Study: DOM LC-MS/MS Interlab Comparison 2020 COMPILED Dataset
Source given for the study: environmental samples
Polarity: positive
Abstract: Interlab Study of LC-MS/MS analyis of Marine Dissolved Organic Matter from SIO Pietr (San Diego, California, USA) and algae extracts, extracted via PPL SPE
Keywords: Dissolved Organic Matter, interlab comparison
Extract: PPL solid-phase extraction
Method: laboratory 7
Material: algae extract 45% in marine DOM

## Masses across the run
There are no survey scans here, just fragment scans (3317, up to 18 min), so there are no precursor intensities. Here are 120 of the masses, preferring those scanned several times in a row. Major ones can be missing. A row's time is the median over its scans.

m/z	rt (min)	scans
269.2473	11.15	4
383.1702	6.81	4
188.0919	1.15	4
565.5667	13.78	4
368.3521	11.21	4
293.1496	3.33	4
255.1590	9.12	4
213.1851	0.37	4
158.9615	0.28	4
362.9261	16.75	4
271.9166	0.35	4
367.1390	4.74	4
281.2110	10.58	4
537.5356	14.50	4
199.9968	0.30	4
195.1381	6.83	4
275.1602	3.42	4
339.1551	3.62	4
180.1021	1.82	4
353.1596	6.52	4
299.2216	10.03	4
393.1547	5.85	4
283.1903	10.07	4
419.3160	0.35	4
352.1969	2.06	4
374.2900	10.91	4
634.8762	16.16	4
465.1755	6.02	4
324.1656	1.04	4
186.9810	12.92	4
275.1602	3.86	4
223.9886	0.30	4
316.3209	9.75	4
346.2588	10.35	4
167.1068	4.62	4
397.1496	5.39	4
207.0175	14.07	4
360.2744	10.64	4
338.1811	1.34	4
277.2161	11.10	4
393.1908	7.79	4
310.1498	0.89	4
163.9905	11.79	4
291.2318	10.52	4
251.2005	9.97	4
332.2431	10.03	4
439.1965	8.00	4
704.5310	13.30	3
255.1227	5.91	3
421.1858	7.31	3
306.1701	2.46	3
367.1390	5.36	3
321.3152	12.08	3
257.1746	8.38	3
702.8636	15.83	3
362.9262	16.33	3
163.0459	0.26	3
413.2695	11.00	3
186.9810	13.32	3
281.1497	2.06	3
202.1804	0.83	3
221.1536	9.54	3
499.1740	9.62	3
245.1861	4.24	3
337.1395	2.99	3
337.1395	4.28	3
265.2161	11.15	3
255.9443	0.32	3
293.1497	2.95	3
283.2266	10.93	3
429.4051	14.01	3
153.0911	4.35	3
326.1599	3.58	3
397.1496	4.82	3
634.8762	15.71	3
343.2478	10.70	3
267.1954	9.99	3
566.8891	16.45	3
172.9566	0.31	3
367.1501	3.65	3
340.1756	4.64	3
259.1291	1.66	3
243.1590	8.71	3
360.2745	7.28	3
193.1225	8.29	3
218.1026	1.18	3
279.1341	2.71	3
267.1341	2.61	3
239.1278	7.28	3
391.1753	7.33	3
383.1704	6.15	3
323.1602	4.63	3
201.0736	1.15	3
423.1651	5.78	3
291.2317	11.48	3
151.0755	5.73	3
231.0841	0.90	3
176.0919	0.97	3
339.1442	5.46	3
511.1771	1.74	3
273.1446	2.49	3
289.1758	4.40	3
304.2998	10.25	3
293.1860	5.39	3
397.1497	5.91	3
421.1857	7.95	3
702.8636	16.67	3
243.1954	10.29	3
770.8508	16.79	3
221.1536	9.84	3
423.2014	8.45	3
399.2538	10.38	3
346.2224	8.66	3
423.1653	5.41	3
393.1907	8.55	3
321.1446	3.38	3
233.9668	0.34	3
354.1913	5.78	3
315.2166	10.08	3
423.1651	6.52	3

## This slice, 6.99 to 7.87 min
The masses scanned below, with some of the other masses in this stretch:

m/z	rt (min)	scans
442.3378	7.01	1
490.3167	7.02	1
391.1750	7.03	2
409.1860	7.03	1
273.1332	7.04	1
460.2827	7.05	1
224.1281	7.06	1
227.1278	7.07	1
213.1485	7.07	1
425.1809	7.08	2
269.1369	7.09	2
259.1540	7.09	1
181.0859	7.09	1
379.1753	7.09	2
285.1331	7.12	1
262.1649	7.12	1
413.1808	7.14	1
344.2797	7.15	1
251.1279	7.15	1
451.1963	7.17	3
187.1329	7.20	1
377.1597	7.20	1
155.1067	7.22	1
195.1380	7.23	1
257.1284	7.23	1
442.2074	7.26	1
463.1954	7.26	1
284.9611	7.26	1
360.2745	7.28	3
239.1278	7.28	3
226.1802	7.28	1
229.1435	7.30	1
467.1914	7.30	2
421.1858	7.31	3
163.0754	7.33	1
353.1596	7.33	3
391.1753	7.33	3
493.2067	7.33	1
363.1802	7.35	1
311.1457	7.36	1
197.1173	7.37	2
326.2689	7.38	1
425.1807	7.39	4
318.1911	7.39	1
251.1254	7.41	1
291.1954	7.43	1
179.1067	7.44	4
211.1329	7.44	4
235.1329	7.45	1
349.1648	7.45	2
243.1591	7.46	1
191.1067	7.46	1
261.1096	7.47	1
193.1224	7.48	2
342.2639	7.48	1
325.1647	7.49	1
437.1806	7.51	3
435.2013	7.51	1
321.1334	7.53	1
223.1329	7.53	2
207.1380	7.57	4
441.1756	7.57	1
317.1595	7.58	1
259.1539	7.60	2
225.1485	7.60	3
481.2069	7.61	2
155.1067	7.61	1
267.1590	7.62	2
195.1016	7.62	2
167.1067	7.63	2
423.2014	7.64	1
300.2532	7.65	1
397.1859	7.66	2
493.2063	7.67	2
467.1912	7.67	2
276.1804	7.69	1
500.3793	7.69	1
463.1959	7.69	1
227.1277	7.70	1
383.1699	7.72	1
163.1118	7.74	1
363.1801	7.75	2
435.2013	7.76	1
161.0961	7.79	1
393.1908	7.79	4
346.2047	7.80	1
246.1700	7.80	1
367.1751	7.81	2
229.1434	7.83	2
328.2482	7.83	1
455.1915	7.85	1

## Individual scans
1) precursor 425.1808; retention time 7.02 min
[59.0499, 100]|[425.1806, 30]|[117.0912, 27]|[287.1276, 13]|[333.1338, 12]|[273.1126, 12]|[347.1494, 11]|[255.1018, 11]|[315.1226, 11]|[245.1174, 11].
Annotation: Likely formula C21H28O9 ([M+H]+, ion C21H29O9+).
Annotated peaks:
425.1806 C21H29O9+ precursor
347.1494 C19H23O6+
333.1338 C18H21O6+
315.1226 C18H19O5+
273.1126 C16H17O4+
245.1174 C15H17O3+
117.0912 C6H13O2+
59.0499 C3H7O+

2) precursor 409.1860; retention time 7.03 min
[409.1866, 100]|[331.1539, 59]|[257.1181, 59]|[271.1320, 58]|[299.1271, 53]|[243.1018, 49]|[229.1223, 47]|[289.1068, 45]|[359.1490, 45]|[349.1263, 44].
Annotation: Likely formula C21H28O8 ([M+H]+, ion C21H29O8+).

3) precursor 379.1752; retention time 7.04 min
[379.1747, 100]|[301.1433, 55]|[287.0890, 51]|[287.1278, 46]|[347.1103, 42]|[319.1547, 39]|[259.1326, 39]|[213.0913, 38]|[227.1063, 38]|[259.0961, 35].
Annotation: Likely formula C20H26O7 ([M+H]+, ion C20H27O7+).
Annotated peaks:
379.1747 C20H27O7+ precursor
319.1547 C18H23O5+
301.1433 C18H21O4+
287.1278 C17H19O4+
259.1326 C16H19O3+
227.1063 C15H15O2+
213.0913 C14H13O2+

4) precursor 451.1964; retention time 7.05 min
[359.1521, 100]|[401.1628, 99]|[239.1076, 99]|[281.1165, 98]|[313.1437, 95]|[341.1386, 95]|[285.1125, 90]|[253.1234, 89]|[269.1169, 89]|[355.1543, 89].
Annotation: Best ion formula, uncertain: C23H31O9+.
Annotated peaks:
355.1543 C21H23O5+
341.1386 C20H21O5+
313.1437 C19H21O4+
285.1125 C17H17O4+
253.1234 C17H17O2+
239.1076 C16H15O2+

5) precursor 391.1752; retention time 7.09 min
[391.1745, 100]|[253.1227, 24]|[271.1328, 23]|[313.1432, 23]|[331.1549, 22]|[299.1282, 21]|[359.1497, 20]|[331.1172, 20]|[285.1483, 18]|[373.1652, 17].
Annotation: Likely formula C21H26O7 ([M+H]+, ion C21H27O7+).
Annotated peaks:
391.1745 C21H27O7+ precursor
373.1652 C21H25O6+
359.1497 C20H23O6+
331.1549 C19H23O5+
299.1282 C18H19O4+
271.1328 C17H19O3+
253.1227 C17H17O2+

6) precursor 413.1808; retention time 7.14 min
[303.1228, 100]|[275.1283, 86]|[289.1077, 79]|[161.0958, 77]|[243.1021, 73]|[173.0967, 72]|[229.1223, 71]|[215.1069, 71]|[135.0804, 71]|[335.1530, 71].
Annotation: Best ion formula, uncertain: C20H29O9+.
Annotated peaks:
303.1228 C17H19O5+
275.1283 C16H19O4+
229.1223 C15H17O2+
215.1069 C14H15O2+
173.0967 C12H13O+
161.0958 C11H13O+
135.0804 C9H11O+

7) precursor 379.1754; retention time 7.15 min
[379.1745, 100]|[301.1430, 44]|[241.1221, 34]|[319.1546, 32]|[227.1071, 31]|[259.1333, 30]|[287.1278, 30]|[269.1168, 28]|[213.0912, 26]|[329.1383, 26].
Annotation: Likely formula C20H26O7 ([M+H]+, ion C20H27O7+).
Annotated peaks:
379.1745 C20H27O7+ precursor
329.1383 C19H21O5+
319.1546 C18H23O5+
287.1278 C17H19O4+
259.1333 C16H19O3+
241.1221 C16H17O2+
227.1071 C15H15O2+
213.0912 C14H13O2+
Ranked candidates for C20H26O7 [M+H]+:
0.20 COC(=O)CC1OC(=O)C=C2C3(C)CCCC(C)(C(C)=O)C3C(O)C3OC213
0.06 COC1C2OC(=O)C(C2C(C)C)C2C3OC3C3(CC(C(C)=O)C(=O)O3)C12C (in silico)
0.74 not listed

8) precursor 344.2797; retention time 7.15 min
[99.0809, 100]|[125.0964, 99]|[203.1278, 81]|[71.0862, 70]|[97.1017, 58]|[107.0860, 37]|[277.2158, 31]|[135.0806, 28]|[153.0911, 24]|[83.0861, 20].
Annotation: Likely formula C19H34O4 ([M+NH4]+, ion C19H38NO4+).
Annotated peaks:
203.1278 C10H19O4+
153.0911 C9H13O2+
135.0806 C9H11O+
125.0964 C8H13O+
107.0860 C8H11+
99.0809 C6H11O+
97.1017 C7H13+
83.0861 C6H11+
71.0862 C5H11+

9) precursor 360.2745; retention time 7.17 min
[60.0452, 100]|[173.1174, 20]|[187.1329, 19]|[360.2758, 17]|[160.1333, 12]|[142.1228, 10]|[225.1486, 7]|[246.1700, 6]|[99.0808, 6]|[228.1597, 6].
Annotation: Likely formula C19H37NO5 ([M+H]+, ion C19H38NO5+).
Annotated peaks:
360.2758 C19H38NO5+ precursor
246.1700 C12H24NO4+
228.1597 C12H22NO3+
187.1329 C10H19O3+
173.1174 C9H17O3+
160.1333 C8H18NO2+
142.1228 C8H16NO+
99.0808 C6H11O+
60.0452 C2H6NO+

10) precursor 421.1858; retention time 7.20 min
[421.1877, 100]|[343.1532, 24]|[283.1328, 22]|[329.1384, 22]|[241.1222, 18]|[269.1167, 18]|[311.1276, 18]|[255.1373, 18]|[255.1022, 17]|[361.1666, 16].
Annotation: Likely formula C22H28O8 ([M+H]+, ion C22H29O8+).
Annotated peaks:
421.1877 C22H29O8+ precursor
361.1666 C20H25O6+
329.1384 C19H21O5+
283.1328 C18H19O3+
255.1022 C16H15O3+
241.1222 C16H17O2+

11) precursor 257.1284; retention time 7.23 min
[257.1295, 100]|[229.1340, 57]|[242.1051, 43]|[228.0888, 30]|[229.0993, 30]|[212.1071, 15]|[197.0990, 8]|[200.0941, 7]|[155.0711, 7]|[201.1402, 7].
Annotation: Composition C15H17N2O2+; not identified further.
Annotated peaks:
257.1295 C15H17N2O2+ precursor
242.1051 C14H14N2O2+•
229.1340 C14H17N2O+
212.1071 C14H14NO+
200.0941 C12H12N2O+•

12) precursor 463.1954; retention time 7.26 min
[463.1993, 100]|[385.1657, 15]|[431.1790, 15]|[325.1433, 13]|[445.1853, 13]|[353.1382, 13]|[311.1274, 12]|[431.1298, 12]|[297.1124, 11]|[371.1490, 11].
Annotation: Best ion formula, uncertain: C24H31O9+. This scan alone may not settle the call.
Annotated peaks:
463.1993 C24H31O9+ precursor
385.1657 C22H25O6+
371.1490 C21H23O6+
297.1124 C18H17O4+
Ranked candidates for C24H30O9 [M+H]+:
0.14 COC(=O)C1CC(OC(C)=O)C(=O)C2C1(C)CCC1C(=O)OC(C(O)c3ccco3)CC12C
0.04 Retrocalamin, COC(=O)CC(O)C1(C)CC(=O)C(O)C2(C)C1CCC1(C)C(c3ccoc3)OC(=O)C3OC312
0.82 not listed

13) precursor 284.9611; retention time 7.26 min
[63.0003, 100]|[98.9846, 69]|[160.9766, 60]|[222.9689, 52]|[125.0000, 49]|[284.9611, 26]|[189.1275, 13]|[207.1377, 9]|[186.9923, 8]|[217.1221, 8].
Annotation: [M+H]+ of C6H12Cl3O4P; best candidate, uncertain: Tris(2-chloroethyl) phosphate, O=P(OCCCl)(OCCCl)OCCCl. Class: Organic phosphoric acids and derivatives.
Ranked candidates for C6H12Cl3O4P [M+H]+:
0.55 Tris(2-chloroethyl) phosphate, O=P(OCCCl)(OCCCl)OCCCl
0.45 not listed

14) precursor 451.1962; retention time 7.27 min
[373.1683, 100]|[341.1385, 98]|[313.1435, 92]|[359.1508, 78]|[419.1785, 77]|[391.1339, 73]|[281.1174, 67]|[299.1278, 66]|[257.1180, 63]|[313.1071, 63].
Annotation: Composition C23H31O9+; not identified further.
Annotated peaks:
359.1508 C20H23O6+
341.1385 C20H21O5+
313.1435 C19H21O4+
299.1278 C18H19O4+
257.1180 C16H17O3+

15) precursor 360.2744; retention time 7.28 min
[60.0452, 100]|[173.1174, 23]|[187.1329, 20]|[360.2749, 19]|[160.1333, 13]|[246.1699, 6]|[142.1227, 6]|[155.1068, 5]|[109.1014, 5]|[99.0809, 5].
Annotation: Likely formula C19H37NO5 ([M+H]+, ion C19H38NO5+).
Annotated peaks:
360.2749 C19H38NO5+ precursor
246.1699 C12H24NO4+
187.1329 C10H19O3+
173.1174 C9H17O3+
160.1333 C8H18NO2+
155.1068 C9H15O2+
142.1227 C8H16NO+
109.1014 C8H13+
99.0809 C6H11O+
60.0452 C2H6NO+

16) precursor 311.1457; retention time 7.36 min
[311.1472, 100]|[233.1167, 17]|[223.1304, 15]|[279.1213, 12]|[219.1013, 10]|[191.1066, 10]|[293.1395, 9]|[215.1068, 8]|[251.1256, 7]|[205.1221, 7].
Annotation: Best ion formula, uncertain: C14H24NaO6+. This ion alone may not settle the call.
Annotated peaks:
311.1472 C14H24NaO6+ precursor
279.1213 C13H20NaO5+
251.1256 C12H20NaO4+
223.1304 C11H20NaO3+
219.1013 C13H15O3+
215.1068 C14H15O2+
205.1221 C13H17O2+
191.1066 C12H15O2+

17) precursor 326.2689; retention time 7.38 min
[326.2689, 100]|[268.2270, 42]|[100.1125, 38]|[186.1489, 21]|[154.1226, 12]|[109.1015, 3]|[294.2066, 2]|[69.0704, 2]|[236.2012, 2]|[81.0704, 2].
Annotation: Composition C19H36NO3+; not identified further.
Annotated peaks:
326.2689 C19H36NO3+ precursor
268.2270 C16H30NO2+
236.2012 C15H26NO+
186.1489 C10H20NO2+
154.1226 C9H16NO+
109.1015 C8H13+
100.1125 C6H14N+
81.0704 C6H9+
69.0704 C5H9+

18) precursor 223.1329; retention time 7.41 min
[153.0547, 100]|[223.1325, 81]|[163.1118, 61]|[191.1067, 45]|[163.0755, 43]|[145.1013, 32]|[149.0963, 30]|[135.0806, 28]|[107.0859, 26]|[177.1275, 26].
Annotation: Composition C13H19O3+; not identified further.
Annotated peaks:
223.1325 C13H19O3+ precursor
191.1067 C12H15O2+
177.1275 C12H17O+
163.1118 C11H15O+
163.0755 C10H11O2+
153.0547 C8H9O3+
149.0963 C10H13O+
145.1013 C11H13+
135.0806 C9H11O+
107.0859 C8H11+

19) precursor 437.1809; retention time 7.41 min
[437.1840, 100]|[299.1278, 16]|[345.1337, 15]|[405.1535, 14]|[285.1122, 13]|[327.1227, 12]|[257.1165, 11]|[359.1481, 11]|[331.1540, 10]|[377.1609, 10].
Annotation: Composition C22H29O9+; not identified further.
Annotated peaks:
437.1840 C22H29O9+ precursor
377.1609 C20H25O7+
345.1337 C19H21O6+
331.1540 C19H23O5+
327.1227 C19H19O5+
299.1278 C18H19O4+
285.1122 C17H17O4+

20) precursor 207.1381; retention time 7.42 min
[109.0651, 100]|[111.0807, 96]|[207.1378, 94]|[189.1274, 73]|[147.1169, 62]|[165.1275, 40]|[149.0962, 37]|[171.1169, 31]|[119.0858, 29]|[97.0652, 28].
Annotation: Composition C13H19O2+; not identified further.
Annotated peaks:
207.1378 C13H19O2+ precursor
189.1274 C13H17O+
171.1169 C13H15+
165.1275 C11H17O+
149.0962 C10H13O+
147.1169 C11H15+
119.0858 C9H11+
111.0807 C7H11O+
109.0651 C7H9O+
97.0652 C6H9O+

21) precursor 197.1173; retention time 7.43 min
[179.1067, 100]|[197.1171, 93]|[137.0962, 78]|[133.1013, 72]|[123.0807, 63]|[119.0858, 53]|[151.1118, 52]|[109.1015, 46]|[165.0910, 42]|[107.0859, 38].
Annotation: Composition C11H17O3+; not identified further.
Annotated peaks:
197.1171 C11H17O3+ precursor
179.1067 C11H15O2+
165.0910 C10H13O2+
151.1118 C10H15O+
137.0962 C9H13O+
133.1013 C10H13+
123.0807 C8H11O+
119.0858 C9H11+
109.1015 C8H13+
107.0859 C8H11+

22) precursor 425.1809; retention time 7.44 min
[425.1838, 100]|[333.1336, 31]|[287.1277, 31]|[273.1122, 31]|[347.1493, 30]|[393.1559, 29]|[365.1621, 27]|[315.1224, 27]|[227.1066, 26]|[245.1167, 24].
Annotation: Composition C21H29O9+; not identified further.
Annotated peaks:
425.1838 C21H29O9+ precursor
393.1559 C20H25O8+
347.1493 C19H23O6+
333.1336 C18H21O6+
287.1277 C17H19O4+
273.1122 C16H17O4+
227.1066 C15H15O2+

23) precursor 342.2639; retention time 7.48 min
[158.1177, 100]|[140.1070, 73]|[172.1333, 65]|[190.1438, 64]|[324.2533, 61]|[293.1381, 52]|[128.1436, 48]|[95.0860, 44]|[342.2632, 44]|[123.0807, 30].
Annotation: Composition C19H36NO4+; not identified further.
Annotated peaks:
342.2632 C19H36NO4+ precursor
324.2533 C19H34NO3+
190.1438 C9H20NO3+
172.1333 C9H18NO2+
158.1177 C8H16NO2+
140.1070 C8H14NO+
128.1436 C8H18N+
123.0807 C8H11O+
95.0860 C7H11+

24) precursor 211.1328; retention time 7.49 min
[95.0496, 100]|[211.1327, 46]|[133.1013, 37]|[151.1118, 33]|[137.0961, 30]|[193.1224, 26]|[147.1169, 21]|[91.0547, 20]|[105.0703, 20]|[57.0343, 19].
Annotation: Composition C12H19O3+; not identified further.
Annotated peaks:
211.1327 C12H19O3+ precursor
193.1224 C12H17O2+
151.1118 C10H15O+
147.1169 C11H15+
137.0961 C9H13O+
133.1013 C10H13+
105.0703 C8H9+
95.0496 C6H7O+
91.0547 C7H7+
57.0343 C3H5O+

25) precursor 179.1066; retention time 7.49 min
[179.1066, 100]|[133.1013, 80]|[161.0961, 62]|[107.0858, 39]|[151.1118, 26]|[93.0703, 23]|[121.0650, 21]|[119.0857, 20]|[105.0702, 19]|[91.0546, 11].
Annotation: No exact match. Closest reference: Dihydrojasmonic Acid, CCCCCC1C(=O)CCC1CC(=O)O ([M+H-2H2O]+ 177.1274), shifted by +1.9793 (+O -CH2). That gives C11H15O2+. The scaffold is a hypothesis.
Annotated peaks:
179.1066 C11H15O2+ precursor
161.0961 C11H13O+
151.1118 C10H15O+
133.1013 C10H13+
121.0650 C8H9O+
119.0857 C9H11+
107.0858 C8H11+
105.0702 C8H9+
93.0703 C7H9+
91.0546 C7H7+

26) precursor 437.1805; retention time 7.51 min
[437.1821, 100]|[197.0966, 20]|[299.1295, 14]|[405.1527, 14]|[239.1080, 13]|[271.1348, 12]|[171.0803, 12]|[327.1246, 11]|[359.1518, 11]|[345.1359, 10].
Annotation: Likely formula C22H28O9 ([M+H]+, ion C22H29O9+).
Annotated peaks:
437.1821 C22H29O9+ precursor
299.1295 C18H19O4+
239.1080 C16H15O2+
197.0966 C14H13O+
171.0803 C12H11O+

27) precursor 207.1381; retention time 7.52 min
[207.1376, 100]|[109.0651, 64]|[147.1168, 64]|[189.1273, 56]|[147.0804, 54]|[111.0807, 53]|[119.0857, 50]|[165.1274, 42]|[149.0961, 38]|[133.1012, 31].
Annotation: Composition C13H19O2+; not identified further.
Annotated peaks:
207.1376 C13H19O2+ precursor
189.1273 C13H17O+
165.1274 C11H17O+
149.0961 C10H13O+
147.1168 C11H15+
147.0804 C10H11O+
133.1012 C10H13+
119.0857 C9H11+
111.0807 C7H11O+
109.0651 C7H9O+

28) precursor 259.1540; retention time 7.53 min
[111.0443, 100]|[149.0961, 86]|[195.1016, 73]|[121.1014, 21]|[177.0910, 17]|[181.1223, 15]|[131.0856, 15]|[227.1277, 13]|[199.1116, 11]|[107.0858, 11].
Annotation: Likely formula C13H22O5 ([M+H]+, ion C13H23O5+). Class: Fatty Acyls.
Annotated peaks:
227.1277 C12H19O4+
195.1016 C11H15O3+
181.1223 C11H17O2+
177.0910 C11H13O2+
149.0961 C10H13O+
131.0856 C10H11+
121.1014 C9H13+
111.0443 C6H7O2+
107.0858 C8H11+
Ranked candidates for C13H22O5 [M+H]+:
0.13 dimethyl 6-oxoundecanedioate, COC(=O)CCCCC(=O)CCCCC(=O)OC
0.87 not listed

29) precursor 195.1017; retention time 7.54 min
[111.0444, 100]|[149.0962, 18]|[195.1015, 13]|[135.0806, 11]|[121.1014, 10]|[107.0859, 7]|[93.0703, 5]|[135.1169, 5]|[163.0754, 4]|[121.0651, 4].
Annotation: Composition C11H15O3+; not identified further.
Annotated peaks:
195.1015 C11H15O3+ precursor
163.0754 C10H11O2+
149.0962 C10H13O+
135.0806 C9H11O+
121.1014 C9H13+
111.0444 C6H7O2+
107.0859 C8H11+
93.0703 C7H9+

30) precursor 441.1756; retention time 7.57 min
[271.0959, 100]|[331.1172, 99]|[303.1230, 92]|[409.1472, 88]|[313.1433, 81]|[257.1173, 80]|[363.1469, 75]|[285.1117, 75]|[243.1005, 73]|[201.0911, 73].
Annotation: Best ion formula, uncertain: C21H29O10+.
Annotated peaks:
313.1433 C19H21O4+
303.1230 C17H19O5+
257.1173 C16H17O3+
201.0911 C13H13O2+

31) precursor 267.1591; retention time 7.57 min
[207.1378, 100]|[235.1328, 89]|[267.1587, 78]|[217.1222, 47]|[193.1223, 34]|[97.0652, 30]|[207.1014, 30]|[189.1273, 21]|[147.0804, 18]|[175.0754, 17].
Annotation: Composition C15H23O4+; not identified further.
Annotated peaks:
267.1587 C15H23O4+ precursor
235.1328 C14H19O3+
217.1222 C14H17O2+
207.1378 C13H19O2+
207.1014 C12H15O3+
193.1223 C12H17O2+
189.1273 C13H17O+
147.0804 C10H11O+
97.0652 C6H9O+

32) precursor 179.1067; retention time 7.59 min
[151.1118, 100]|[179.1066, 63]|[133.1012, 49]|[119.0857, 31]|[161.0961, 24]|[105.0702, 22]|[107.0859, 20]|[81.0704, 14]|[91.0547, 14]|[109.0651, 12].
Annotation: Composition C11H15O2+; not identified further.
Annotated peaks:
179.1066 C11H15O2+ precursor
161.0961 C11H13O+
151.1118 C10H15O+
133.1012 C10H13+
119.0857 C9H11+
109.0651 C7H9O+
107.0859 C8H11+
105.0702 C8H9+
91.0547 C7H7+
81.0704 C6H9+

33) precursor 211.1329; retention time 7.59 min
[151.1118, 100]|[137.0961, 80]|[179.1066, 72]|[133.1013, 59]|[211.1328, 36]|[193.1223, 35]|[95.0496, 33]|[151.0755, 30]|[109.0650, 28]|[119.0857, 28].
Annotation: Composition C12H19O3+; not identified further.
Annotated peaks:
211.1328 C12H19O3+ precursor
193.1223 C12H17O2+
179.1066 C11H15O2+
151.1118 C10H15O+
151.0755 C9H11O2+
137.0961 C9H13O+
133.1013 C10H13+
119.0857 C9H11+
109.0650 C7H9O+
95.0496 C6H7O+

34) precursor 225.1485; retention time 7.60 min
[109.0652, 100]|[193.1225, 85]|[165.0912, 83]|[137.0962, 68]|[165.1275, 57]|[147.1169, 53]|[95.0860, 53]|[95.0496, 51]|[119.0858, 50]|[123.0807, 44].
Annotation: Likely formula C13H20O3 ([M+H]+, ion C13H21O3+).
Annotated peaks:
193.1225 C12H17O2+
165.1275 C11H17O+
165.0912 C10H13O2+
147.1169 C11H15+
137.0962 C9H13O+
123.0807 C8H11O+
119.0858 C9H11+
109.0652 C7H9O+
95.0860 C7H11+
95.0496 C6H7O+

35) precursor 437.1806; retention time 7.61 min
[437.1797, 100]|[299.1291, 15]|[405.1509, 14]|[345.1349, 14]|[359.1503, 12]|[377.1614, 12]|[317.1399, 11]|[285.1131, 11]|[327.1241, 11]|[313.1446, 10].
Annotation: Composition C22H29O9+; not identified further.
Annotated peaks:
437.1797 C22H29O9+ precursor
377.1614 C20H25O7+
359.1503 C20H23O6+
345.1349 C19H21O6+
327.1241 C19H19O5+
317.1399 C18H21O5+
313.1446 C19H21O4+
299.1291 C18H19O4+
285.1131 C17H17O4+

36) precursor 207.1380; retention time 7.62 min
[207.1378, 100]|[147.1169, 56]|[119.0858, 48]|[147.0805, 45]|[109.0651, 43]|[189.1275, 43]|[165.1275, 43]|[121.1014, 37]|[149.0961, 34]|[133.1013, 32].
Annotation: Composition C13H19O2+; not identified further.
Annotated peaks:
207.1378 C13H19O2+ precursor
189.1275 C13H17O+
165.1275 C11H17O+
149.0961 C10H13O+
147.1169 C11H15+
147.0805 C10H11O+
133.1013 C10H13+
121.1014 C9H13+
119.0858 C9H11+
109.0651 C7H9O+

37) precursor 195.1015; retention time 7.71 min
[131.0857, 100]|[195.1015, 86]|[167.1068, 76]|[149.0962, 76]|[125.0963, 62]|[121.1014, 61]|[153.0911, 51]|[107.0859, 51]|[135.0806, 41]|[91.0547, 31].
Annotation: Composition C11H15O3+; not identified further.
Annotated peaks:
195.1015 C11H15O3+ precursor
167.1068 C10H15O2+
153.0911 C9H13O2+
149.0962 C10H13O+
135.0806 C9H11O+
131.0857 C10H11+
125.0963 C8H13O+
121.1014 C9H13+
107.0859 C8H11+
91.0547 C7H7+

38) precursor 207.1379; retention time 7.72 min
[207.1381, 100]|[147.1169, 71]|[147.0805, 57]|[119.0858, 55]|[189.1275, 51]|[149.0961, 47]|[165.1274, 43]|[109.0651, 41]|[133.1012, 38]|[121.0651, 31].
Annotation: Composition C13H19O2+; not identified further.
Annotated peaks:
207.1381 C13H19O2+ precursor
189.1275 C13H17O+
165.1274 C11H17O+
149.0961 C10H13O+
147.1169 C11H15+
147.0805 C10H11O+
133.1012 C10H13+
121.0651 C8H9O+
119.0858 C9H11+
109.0651 C7H9O+

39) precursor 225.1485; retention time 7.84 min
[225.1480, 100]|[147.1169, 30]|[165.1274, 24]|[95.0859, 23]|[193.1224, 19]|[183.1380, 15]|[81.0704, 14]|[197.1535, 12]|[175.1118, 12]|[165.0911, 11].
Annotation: Composition C13H21O3+; not identified further.
Annotated peaks:
225.1480 C13H21O3+ precursor
197.1535 C12H21O2+
193.1224 C12H17O2+
183.1380 C11H19O2+
175.1118 C12H15O+
165.1274 C11H17O+
165.0911 C10H13O2+
147.1169 C11H15+
95.0859 C7H11+
81.0704 C6H9+

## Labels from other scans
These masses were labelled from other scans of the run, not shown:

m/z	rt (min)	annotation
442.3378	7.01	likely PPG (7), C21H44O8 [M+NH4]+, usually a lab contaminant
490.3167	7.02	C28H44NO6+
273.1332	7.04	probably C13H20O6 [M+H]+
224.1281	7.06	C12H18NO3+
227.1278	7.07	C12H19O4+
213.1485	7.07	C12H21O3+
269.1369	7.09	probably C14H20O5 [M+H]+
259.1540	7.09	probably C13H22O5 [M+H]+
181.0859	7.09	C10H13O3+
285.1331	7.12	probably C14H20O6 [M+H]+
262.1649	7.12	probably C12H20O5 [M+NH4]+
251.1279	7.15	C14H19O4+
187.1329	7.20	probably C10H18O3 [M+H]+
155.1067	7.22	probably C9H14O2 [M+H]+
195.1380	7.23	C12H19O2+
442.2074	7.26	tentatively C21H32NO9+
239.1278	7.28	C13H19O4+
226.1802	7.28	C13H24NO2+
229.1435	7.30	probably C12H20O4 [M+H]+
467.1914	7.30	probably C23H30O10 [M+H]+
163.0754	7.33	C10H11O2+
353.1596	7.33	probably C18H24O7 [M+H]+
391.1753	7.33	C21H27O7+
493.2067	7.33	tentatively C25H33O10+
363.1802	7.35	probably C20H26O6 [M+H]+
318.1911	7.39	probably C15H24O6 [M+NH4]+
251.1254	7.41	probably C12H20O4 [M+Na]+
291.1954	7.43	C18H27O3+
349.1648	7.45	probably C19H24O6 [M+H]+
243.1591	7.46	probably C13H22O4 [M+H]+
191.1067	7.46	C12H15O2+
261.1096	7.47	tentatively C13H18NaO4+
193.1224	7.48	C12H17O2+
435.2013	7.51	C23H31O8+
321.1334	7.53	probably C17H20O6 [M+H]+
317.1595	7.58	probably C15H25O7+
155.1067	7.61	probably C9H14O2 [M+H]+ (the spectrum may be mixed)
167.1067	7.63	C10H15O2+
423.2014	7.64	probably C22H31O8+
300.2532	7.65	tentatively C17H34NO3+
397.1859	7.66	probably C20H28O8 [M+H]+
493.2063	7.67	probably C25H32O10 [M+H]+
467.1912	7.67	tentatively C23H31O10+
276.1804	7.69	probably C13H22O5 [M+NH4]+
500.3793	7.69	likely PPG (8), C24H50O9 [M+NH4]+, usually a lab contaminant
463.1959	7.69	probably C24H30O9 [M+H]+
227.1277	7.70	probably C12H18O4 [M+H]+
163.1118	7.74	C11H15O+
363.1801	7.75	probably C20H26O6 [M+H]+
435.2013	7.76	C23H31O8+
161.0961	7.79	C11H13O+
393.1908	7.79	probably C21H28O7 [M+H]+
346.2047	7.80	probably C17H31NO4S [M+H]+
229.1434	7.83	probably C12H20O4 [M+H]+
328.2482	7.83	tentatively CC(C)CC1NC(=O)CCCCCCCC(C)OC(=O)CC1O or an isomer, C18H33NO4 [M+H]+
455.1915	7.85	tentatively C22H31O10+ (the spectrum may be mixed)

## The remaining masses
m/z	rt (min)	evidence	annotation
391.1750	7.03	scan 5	probably C21H26O7 [M+H]+
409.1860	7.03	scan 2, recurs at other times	probably C21H28O8 [M+H]+ (perhaps background, or a peak's tail)
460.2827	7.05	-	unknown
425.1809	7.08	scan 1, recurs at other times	probably C21H28O9 [M+H]+ (perhaps background, or a peak's tail)
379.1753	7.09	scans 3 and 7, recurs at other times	probably C20H26O7 [M+H]+ (perhaps background, or a peak's tail)
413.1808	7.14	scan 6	tentatively C20H29O9+
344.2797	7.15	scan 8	probably C19H34O4 [M+NH4]+
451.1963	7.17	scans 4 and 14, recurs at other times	tentatively C23H31O9+ (perhaps background, or a peak's tail)
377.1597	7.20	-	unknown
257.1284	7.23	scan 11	C15H17N2O2+
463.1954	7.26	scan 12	tentatively C24H31O9+
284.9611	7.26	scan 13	tentatively Tris(2-chloroethyl) phosphate, C6H12Cl3O4P [M+H]+, usually a lab contaminant
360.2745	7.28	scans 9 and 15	probably C19H37NO5 [M+H]+
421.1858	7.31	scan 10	probably C22H28O8 [M+H]+
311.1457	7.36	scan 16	tentatively C14H24NaO6+
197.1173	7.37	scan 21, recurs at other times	C11H17O3+ (perhaps background, or a peak's tail)
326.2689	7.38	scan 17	C19H36NO3+
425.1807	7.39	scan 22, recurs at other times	C21H29O9+ (perhaps background, or a peak's tail)
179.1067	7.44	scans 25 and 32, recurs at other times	C11H15O2+ (perhaps background, or a peak's tail)
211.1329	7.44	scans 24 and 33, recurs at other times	C12H19O3+ (perhaps background, or a peak's tail)
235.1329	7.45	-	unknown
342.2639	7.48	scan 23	C19H36NO4+
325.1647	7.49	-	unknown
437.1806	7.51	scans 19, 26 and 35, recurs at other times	probably C22H28O9 [M+H]+ (perhaps background, or a peak's tail)
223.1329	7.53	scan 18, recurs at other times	C13H19O3+ (perhaps background, or a peak's tail)
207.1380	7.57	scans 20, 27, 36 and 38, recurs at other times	C13H19O2+ (perhaps background, or a peak's tail)
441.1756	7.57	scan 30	tentatively C21H29O10+
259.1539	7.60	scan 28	probably C13H22O5 [M+H]+
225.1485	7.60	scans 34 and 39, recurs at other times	probably C13H20O3 [M+H]+ (perhaps background, or a peak's tail)
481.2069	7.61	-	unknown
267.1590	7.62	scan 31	C15H23O4+
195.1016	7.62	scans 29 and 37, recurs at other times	C11H15O3+ (perhaps background, or a peak's tail)
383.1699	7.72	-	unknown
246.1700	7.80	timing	probably [M+NH4]+ of the molecule that gives 229.1434 (C12H20O4)
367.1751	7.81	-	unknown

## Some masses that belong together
- At 7.83 min, 2 masses probably come from one molecule, C12H20O4: 229.1434 [M+H]+ and 246.1700 [M+NH4]+.